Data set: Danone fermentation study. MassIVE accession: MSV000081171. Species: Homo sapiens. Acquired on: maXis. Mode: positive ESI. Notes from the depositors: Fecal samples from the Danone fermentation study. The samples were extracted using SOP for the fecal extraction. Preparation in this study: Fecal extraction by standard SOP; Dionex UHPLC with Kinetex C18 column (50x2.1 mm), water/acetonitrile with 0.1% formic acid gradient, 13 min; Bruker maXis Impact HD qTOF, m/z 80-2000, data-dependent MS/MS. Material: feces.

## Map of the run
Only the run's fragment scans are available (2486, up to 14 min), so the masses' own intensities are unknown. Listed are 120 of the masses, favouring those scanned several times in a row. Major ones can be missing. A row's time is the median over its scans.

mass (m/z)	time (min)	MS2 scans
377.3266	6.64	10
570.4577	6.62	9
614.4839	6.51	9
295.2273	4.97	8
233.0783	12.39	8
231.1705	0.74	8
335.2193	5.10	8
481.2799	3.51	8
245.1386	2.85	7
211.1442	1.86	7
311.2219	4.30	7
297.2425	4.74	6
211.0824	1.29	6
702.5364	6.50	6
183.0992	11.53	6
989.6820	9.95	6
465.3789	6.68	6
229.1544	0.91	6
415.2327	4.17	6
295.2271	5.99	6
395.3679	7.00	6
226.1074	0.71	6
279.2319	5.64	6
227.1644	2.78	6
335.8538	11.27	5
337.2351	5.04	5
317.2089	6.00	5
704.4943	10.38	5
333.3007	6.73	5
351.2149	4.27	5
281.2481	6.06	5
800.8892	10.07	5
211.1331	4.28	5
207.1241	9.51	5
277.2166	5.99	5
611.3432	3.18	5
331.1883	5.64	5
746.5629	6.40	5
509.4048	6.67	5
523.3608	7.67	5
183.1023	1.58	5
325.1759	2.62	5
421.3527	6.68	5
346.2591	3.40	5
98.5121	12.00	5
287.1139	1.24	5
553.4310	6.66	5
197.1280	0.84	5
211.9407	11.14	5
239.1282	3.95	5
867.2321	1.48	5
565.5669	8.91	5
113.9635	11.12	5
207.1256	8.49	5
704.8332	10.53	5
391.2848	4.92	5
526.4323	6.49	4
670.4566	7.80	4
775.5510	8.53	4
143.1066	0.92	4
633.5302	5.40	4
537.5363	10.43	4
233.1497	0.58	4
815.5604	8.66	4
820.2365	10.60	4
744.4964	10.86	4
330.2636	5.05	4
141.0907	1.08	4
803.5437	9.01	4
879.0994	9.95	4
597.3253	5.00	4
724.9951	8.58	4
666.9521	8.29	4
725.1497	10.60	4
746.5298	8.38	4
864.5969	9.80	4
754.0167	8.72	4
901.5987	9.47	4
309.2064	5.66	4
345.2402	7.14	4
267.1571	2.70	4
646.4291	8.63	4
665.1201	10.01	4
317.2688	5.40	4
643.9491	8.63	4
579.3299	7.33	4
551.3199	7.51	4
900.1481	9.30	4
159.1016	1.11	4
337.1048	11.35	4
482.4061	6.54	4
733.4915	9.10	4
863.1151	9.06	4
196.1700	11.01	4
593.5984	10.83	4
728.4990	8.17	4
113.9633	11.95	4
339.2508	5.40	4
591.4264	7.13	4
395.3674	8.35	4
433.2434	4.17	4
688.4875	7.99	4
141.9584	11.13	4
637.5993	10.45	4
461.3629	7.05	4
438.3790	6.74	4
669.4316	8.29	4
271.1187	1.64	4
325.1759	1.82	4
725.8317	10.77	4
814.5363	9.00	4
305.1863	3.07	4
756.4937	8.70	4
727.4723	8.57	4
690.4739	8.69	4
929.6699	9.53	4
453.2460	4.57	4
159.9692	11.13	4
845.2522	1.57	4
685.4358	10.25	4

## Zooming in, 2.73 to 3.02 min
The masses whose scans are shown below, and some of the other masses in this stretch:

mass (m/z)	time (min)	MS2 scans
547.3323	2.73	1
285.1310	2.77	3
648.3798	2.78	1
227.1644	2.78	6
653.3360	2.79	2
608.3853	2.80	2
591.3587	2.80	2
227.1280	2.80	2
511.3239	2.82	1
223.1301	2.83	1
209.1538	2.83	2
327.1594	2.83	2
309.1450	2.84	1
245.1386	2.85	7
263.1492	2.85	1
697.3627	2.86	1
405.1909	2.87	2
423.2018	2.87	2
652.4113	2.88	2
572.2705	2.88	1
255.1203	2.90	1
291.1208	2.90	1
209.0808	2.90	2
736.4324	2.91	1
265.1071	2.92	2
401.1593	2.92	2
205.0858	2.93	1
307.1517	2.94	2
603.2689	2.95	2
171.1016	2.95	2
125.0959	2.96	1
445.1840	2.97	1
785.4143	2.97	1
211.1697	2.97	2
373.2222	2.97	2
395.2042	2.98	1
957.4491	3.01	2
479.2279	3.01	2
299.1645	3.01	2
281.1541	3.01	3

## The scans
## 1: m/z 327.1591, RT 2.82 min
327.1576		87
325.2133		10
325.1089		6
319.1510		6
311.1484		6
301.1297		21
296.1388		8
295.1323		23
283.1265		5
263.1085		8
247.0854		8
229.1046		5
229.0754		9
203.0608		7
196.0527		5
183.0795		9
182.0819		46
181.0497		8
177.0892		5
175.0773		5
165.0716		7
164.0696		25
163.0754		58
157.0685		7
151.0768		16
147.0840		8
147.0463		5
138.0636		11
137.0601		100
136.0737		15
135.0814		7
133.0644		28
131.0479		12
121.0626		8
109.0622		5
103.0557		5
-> Ion formula C20H23O4+; adduct and structure open.
Peak assignments:
- 133.0644 C9H9O+
- 137.0601 C8H9O2+
- 163.0754 C10H11O2+
- 181.0497 C9H9O4+
- 183.0795 C13H11O+
- 295.1323 C19H19O3+ loss of CH4O
- 327.1576 C20H23O4+ (precursor)

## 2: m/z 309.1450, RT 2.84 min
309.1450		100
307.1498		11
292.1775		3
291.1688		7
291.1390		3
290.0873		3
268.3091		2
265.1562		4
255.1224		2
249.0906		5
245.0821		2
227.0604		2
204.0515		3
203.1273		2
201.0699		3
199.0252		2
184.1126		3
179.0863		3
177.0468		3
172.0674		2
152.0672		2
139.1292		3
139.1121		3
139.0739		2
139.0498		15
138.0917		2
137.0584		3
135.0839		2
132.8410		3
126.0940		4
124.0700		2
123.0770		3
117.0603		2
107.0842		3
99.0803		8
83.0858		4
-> Ion formula probably C15H21N2O5+.

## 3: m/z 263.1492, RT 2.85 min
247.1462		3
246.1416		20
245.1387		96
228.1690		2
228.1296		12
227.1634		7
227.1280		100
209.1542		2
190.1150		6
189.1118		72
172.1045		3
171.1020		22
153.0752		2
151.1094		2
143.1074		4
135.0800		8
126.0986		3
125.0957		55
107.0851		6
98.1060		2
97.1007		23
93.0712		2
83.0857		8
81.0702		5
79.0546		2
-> Probably MG 9:1;O2, C12H22O6, as [M+H]+.
Peak assignments:
- 81.0702 C6H9+
- 83.0857 C6H11+
- 97.1007 C7H13+
- 107.0851 C8H11+
- 125.0957 C8H13O+
- 135.0800 C9H11O+
- 143.1074 C8H15O2+
- 171.1020 C9H15O3+ loss of C3H8O3
- 189.1118 C9H17O4+ loss of C3H6O2
- 227.1280 C12H19O4+ loss of 2 H2O
- 245.1387 C12H21O5+ loss of H2O

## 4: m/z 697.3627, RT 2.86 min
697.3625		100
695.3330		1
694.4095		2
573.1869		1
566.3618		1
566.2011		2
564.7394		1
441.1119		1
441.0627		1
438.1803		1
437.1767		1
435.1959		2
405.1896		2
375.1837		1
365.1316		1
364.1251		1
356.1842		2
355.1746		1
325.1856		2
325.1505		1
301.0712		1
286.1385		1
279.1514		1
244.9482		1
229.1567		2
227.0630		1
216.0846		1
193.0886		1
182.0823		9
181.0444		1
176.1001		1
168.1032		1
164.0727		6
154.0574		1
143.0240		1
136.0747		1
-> Ion formula C30H58NaO16+; adduct and structure open. This ion alone may not settle the call.

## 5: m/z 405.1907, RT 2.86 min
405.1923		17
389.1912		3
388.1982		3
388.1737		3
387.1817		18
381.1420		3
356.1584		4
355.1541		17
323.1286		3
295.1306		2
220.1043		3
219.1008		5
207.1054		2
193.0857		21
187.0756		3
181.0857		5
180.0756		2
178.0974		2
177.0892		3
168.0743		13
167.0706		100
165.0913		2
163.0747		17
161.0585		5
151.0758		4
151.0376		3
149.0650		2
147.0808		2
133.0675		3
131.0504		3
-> C22H29O7+; most likely C22H28O7 as [M+H]+. No structure assigned.
Peak assignments:
- 163.0747 C10H11O2+
- 167.0706 C9H11O3+
- 181.0857 C10H13O3+
- 193.0857 C11H13O3+
- 219.1008 C13H15O3+
- 355.1541 C21H23O5+
- 387.1817 C22H27O6+ loss of H2O
- 405.1923 C22H29O7+ (precursor)
Structure candidates, most likely first:
- 5,5'-Dimethoxysecoisolariciresinol, COc1cc(CC(CO)C(CO)Cc2cc(OC)c(O)c(OC)c2)cc(OC)c1O as [M+H-H2O]+ 0.08
- COc1cc(CC2COCC2Cc2cc(OC)c(O)c(OC)c2)cc(OC)c1O as [M+H]+ (in silico) 0.07
- COc1cc(CCC(=O)CC(O)CCc2cc(OC)c(O)c(OC)c2)ccc1O as [M+H]+ 0.04
- COc1cc(CCC2CC(O)CC(c3cc(OC)c(O)c(OC)c3)O2)ccc1O as [M+H]+ 0.04
- none of these 0.77

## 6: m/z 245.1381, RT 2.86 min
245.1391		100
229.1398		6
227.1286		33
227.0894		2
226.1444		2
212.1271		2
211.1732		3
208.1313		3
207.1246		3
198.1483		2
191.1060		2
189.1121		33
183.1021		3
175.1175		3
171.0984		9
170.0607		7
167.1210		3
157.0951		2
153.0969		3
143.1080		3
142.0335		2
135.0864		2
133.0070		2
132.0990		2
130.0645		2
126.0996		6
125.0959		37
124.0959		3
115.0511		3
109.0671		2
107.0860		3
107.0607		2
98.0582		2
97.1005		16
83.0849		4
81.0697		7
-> Comes out with scan 3, and together they fit one molecule, C12H22O6, as [M+H]+ there and [M+H-H2O]+ here. That would make the ion C12H21O5+.
Peak assignments:
- 81.0697 C6H9+
- 83.0849 C6H11+
- 97.1005 C7H13+
- 107.0860 C8H11+
- 125.0959 C8H13O+
- 183.1021 C10H15O3+ loss of C2H6O2
- 189.1121 C9H17O4+ loss of C3H4O
- 191.1060 C12H15O2+ loss of 3 H2O
- 227.1286 C12H19O4+ loss of H2O
- 245.1391 C12H21O5+ (precursor)

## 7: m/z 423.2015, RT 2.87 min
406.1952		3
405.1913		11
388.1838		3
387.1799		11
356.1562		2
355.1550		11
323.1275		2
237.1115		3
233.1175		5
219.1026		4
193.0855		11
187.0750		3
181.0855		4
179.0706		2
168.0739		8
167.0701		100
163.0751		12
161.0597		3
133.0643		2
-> Ion formula C22H31O8+; adduct and structure open. Likely class: Dibenzylbutane lignans.
Peak assignments:
- 163.0751 C10H11O2+
- 167.0701 C9H11O3+
- 193.0855 C11H13O3+
- 233.1175 C14H17O3+
- 355.1550 C21H23O5+
- 387.1799 C22H27O6+ loss of 2 H2O
- 405.1913 C22H29O7+ loss of H2O

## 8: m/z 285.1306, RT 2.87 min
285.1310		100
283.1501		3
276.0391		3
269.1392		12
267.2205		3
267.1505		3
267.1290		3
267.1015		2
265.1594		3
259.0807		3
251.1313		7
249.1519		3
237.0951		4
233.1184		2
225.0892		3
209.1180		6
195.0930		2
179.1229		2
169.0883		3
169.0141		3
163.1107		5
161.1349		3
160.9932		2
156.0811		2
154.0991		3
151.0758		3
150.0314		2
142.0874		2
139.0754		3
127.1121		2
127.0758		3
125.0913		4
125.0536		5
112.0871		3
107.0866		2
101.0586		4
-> Ion formula C12H22NaO6+; adduct and structure open. This ion alone may not settle the call.

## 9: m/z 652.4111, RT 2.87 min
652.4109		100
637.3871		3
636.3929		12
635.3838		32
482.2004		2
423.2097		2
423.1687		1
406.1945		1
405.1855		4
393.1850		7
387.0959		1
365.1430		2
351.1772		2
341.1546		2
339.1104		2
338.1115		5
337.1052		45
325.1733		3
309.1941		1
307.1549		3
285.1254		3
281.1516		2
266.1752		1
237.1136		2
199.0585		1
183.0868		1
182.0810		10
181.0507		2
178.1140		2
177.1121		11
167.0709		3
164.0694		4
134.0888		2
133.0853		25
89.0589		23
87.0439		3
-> Ion formula C28H62NO15+; adduct and structure open. Likely class: Organooxygen compounds.
Peak assignments:
- 87.0439 C4H7O2+
- 89.0589 C4H9O2+
- 133.0853 C6H13O3+
- 167.0709 C9H11O3+
- 177.1121 C8H17O4+
- 182.0810 C9H12NO3+
- 307.1549 C17H23O5+
- 635.3838 C28H59O15+ loss of NH3
- 652.4109 C28H62NO15+ (precursor)

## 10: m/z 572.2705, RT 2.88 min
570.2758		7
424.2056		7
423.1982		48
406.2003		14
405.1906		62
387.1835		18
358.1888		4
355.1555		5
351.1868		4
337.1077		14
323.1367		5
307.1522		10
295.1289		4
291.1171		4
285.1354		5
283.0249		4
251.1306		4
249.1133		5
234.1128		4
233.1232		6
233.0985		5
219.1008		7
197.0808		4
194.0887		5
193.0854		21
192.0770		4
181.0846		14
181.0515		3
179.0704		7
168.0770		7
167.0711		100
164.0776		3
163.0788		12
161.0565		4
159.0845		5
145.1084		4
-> [M+NH4]+ of C27H38O12; a weak lead is Ssioriside, COc1cc(CC(CO)C(COC2OCC(O)C(O)C2O)Cc2cc(OC)c(O)c(OC)c2)cc(OC)c1O or something close to it. Likely class: Lignan glycosides.
Peak assignments:
- 167.0711 C9H11O3+
- 179.0704 C10H11O3+
- 193.0854 C11H13O3+
- 219.1008 C13H15O3+
- 234.1128 C13H16NO3+
- 249.1133 C14H17O4+
- 291.1171 C23H15+
- 307.1522 C17H23O5+
- 405.1906 C22H29O7+
- 406.2003 C25H28NO4+

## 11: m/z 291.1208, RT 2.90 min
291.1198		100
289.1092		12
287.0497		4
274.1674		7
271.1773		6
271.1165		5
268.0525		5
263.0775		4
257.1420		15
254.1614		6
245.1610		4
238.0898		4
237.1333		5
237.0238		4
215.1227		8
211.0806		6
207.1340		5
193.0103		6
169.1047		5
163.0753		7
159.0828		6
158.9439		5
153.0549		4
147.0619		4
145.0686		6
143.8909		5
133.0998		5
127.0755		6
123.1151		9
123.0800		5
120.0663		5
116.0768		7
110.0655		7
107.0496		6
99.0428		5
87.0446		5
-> Low-mass fragments fit 153.0549 C8H9O3+, 127.0755 C7H11O2+, 120.0663 C4H10NO3+, 107.0496 C7H7O+, 87.0446 C4H7O2+.

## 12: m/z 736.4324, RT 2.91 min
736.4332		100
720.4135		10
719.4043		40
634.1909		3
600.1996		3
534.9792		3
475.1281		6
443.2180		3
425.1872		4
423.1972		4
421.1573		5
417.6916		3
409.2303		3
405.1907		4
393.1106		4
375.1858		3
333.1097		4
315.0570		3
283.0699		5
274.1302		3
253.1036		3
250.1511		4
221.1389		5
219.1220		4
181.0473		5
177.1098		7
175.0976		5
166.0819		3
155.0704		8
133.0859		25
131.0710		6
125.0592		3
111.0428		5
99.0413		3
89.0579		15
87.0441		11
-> Losses from the precursor: NH3 to 719.4043. Low-mass fragments fit 155.0704 C8H11O3+, 133.0859 C6H13O3+, 131.0710 C6H11O3+, 87.0441 C4H7O2+.

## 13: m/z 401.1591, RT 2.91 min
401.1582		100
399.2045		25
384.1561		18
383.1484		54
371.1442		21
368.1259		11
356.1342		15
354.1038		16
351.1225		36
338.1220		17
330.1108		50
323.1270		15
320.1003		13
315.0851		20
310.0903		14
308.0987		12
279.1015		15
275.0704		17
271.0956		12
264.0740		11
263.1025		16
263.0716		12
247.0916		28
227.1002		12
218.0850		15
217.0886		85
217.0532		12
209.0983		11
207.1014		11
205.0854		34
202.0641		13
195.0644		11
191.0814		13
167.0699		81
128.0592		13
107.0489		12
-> Ion formula C22H25O7+; adduct and structure open.

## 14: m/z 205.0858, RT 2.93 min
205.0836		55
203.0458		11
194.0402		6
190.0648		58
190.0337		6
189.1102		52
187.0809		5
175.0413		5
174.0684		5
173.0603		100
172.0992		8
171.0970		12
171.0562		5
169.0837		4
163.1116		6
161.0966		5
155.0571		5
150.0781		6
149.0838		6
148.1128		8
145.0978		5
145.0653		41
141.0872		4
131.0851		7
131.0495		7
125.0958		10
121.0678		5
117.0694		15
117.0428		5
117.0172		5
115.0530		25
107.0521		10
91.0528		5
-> Losses from the precursor: CH4O to 173.0603, H2S to 171.0970, C2H4O2 to 145.0653. Low-mass fragments fit 131.0851 C10H11+, 117.0694 C9H9+.

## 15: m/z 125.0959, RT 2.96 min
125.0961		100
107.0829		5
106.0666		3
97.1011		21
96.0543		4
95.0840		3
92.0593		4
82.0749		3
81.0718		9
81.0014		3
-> C8H13O+; most likely C8H12O as [M+H]+. No structure assigned.

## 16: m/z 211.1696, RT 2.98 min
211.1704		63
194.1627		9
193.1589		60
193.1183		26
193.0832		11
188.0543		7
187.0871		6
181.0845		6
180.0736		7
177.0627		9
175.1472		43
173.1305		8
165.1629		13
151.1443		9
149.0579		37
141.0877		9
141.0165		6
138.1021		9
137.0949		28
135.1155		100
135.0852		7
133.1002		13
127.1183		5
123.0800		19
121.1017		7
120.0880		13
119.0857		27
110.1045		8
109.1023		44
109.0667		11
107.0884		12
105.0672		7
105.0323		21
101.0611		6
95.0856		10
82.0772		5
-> Ion formula C13H23O2+; adduct and structure open. A better scan would help confirm this.

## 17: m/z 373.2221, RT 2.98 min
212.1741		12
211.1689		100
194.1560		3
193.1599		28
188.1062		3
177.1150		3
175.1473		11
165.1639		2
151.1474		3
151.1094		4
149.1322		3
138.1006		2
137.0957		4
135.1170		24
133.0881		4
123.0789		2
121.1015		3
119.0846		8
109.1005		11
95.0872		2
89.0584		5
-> [M+H]+ of C19H32O7; a weak lead is CC1=C(CCC(C)OC2OC(CO)C(O)C(O)C2O)C(C)(C)CC(=O)C1 or something close to it. Likely class: Fatty Acyls.
Peak assignments:
- 109.1005 C8H13+
- 119.0846 C9H11+
- 135.1170 C10H15+
- 137.0957 C9H13O+
- 175.1473 C13H19+
- 211.1689 C13H23O2+

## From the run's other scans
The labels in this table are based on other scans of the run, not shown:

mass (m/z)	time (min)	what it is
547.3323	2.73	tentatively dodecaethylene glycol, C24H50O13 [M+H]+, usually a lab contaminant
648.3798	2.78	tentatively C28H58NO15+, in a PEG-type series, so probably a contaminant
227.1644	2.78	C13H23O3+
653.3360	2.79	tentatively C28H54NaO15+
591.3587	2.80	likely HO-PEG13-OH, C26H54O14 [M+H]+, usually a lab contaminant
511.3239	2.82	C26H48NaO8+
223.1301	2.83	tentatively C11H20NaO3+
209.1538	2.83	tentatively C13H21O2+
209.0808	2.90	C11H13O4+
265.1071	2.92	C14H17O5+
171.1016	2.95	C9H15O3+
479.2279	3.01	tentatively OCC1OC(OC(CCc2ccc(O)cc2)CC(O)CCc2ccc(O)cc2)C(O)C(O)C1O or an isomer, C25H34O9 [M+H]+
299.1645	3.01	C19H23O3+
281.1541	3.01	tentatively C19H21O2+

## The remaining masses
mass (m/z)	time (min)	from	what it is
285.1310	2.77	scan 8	probably C12H22NaO6+
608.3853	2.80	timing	probably [M+NH4]+ of the molecule that gives 591.3587 (likely HO-PEG13-OH), usually a lab contaminant
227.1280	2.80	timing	probably [M+H-2H2O]+ of the molecule that gives 263.1492 (likely MG 9:1;O2)
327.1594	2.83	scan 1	C20H23O4+
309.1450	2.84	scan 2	tentatively C15H21N2O5+
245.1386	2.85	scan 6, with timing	probably [M+H-H2O]+ of the molecule that gives 263.1492 (likely MG 9:1;O2)
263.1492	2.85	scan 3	likely MG 9:1;O2, C12H22O6 [M+H]+
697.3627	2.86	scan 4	probably C30H58NaO16+
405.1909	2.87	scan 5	probably C22H28O7 [M+H]+
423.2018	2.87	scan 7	C22H31O8+
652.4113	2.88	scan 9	C28H62NO15+
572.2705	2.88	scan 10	tentatively Ssioriside or an isomer, C27H38O12 [M+NH4]+
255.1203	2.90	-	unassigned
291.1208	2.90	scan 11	unassigned
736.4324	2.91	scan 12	unassigned
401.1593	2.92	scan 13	probably C22H25O7+
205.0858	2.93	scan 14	unassigned
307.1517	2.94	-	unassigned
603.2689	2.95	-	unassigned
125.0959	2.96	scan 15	probably C8H12O [M+H]+
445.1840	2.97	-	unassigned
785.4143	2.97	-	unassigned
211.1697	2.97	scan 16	probably C13H23O2+
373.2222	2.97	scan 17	tentatively CC1=C(CCC(C)OC2OC(CO)C(O)C(O)C2O)C(C)(C)CC(=O)C1 or an isomer, C19H32O7 [M+H]+
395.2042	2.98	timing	probably [M+Na]+ of the molecule that gives 373.2222 (C19H32O7)
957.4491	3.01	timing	probably [2M+H]+ of the molecule that gives 479.2279 (C25H34O9)

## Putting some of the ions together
- At 2.80 min, 2 masses probably come from one molecule, likely HO-PEG13-OH (C26H54O14), usually a lab contaminant: 591.3587 [M+H]+ and 608.3853 [M+NH4]+.
- At 2.85 min, 3 masses probably come from one molecule, likely MG 9:1;O2 (C12H22O6): 263.1492 [M+H]+, 245.1386 [M+H-H2O]+ and 227.1280 [M+H-2H2O]+.
- At 2.97 min, 2 masses probably come from one molecule, tentatively CC1=C(CCC(C)OC2OC(CO)C(O)C(O)C2O)C(C)(C)CC(=O)C1 or an isomer (C19H32O7): 373.2222 [M+H]+ and 395.2042 [M+Na]+.
- At 3.01 min, 2 masses probably come from one molecule, tentatively OCC1OC(OC(CCc2ccc(O)cc2)CC(O)CCc2ccc(O)cc2)C(O)C(O)C1O or an isomer (C25H34O9): 479.2279 [M+H]+ and 957.4491 [2M+H]+.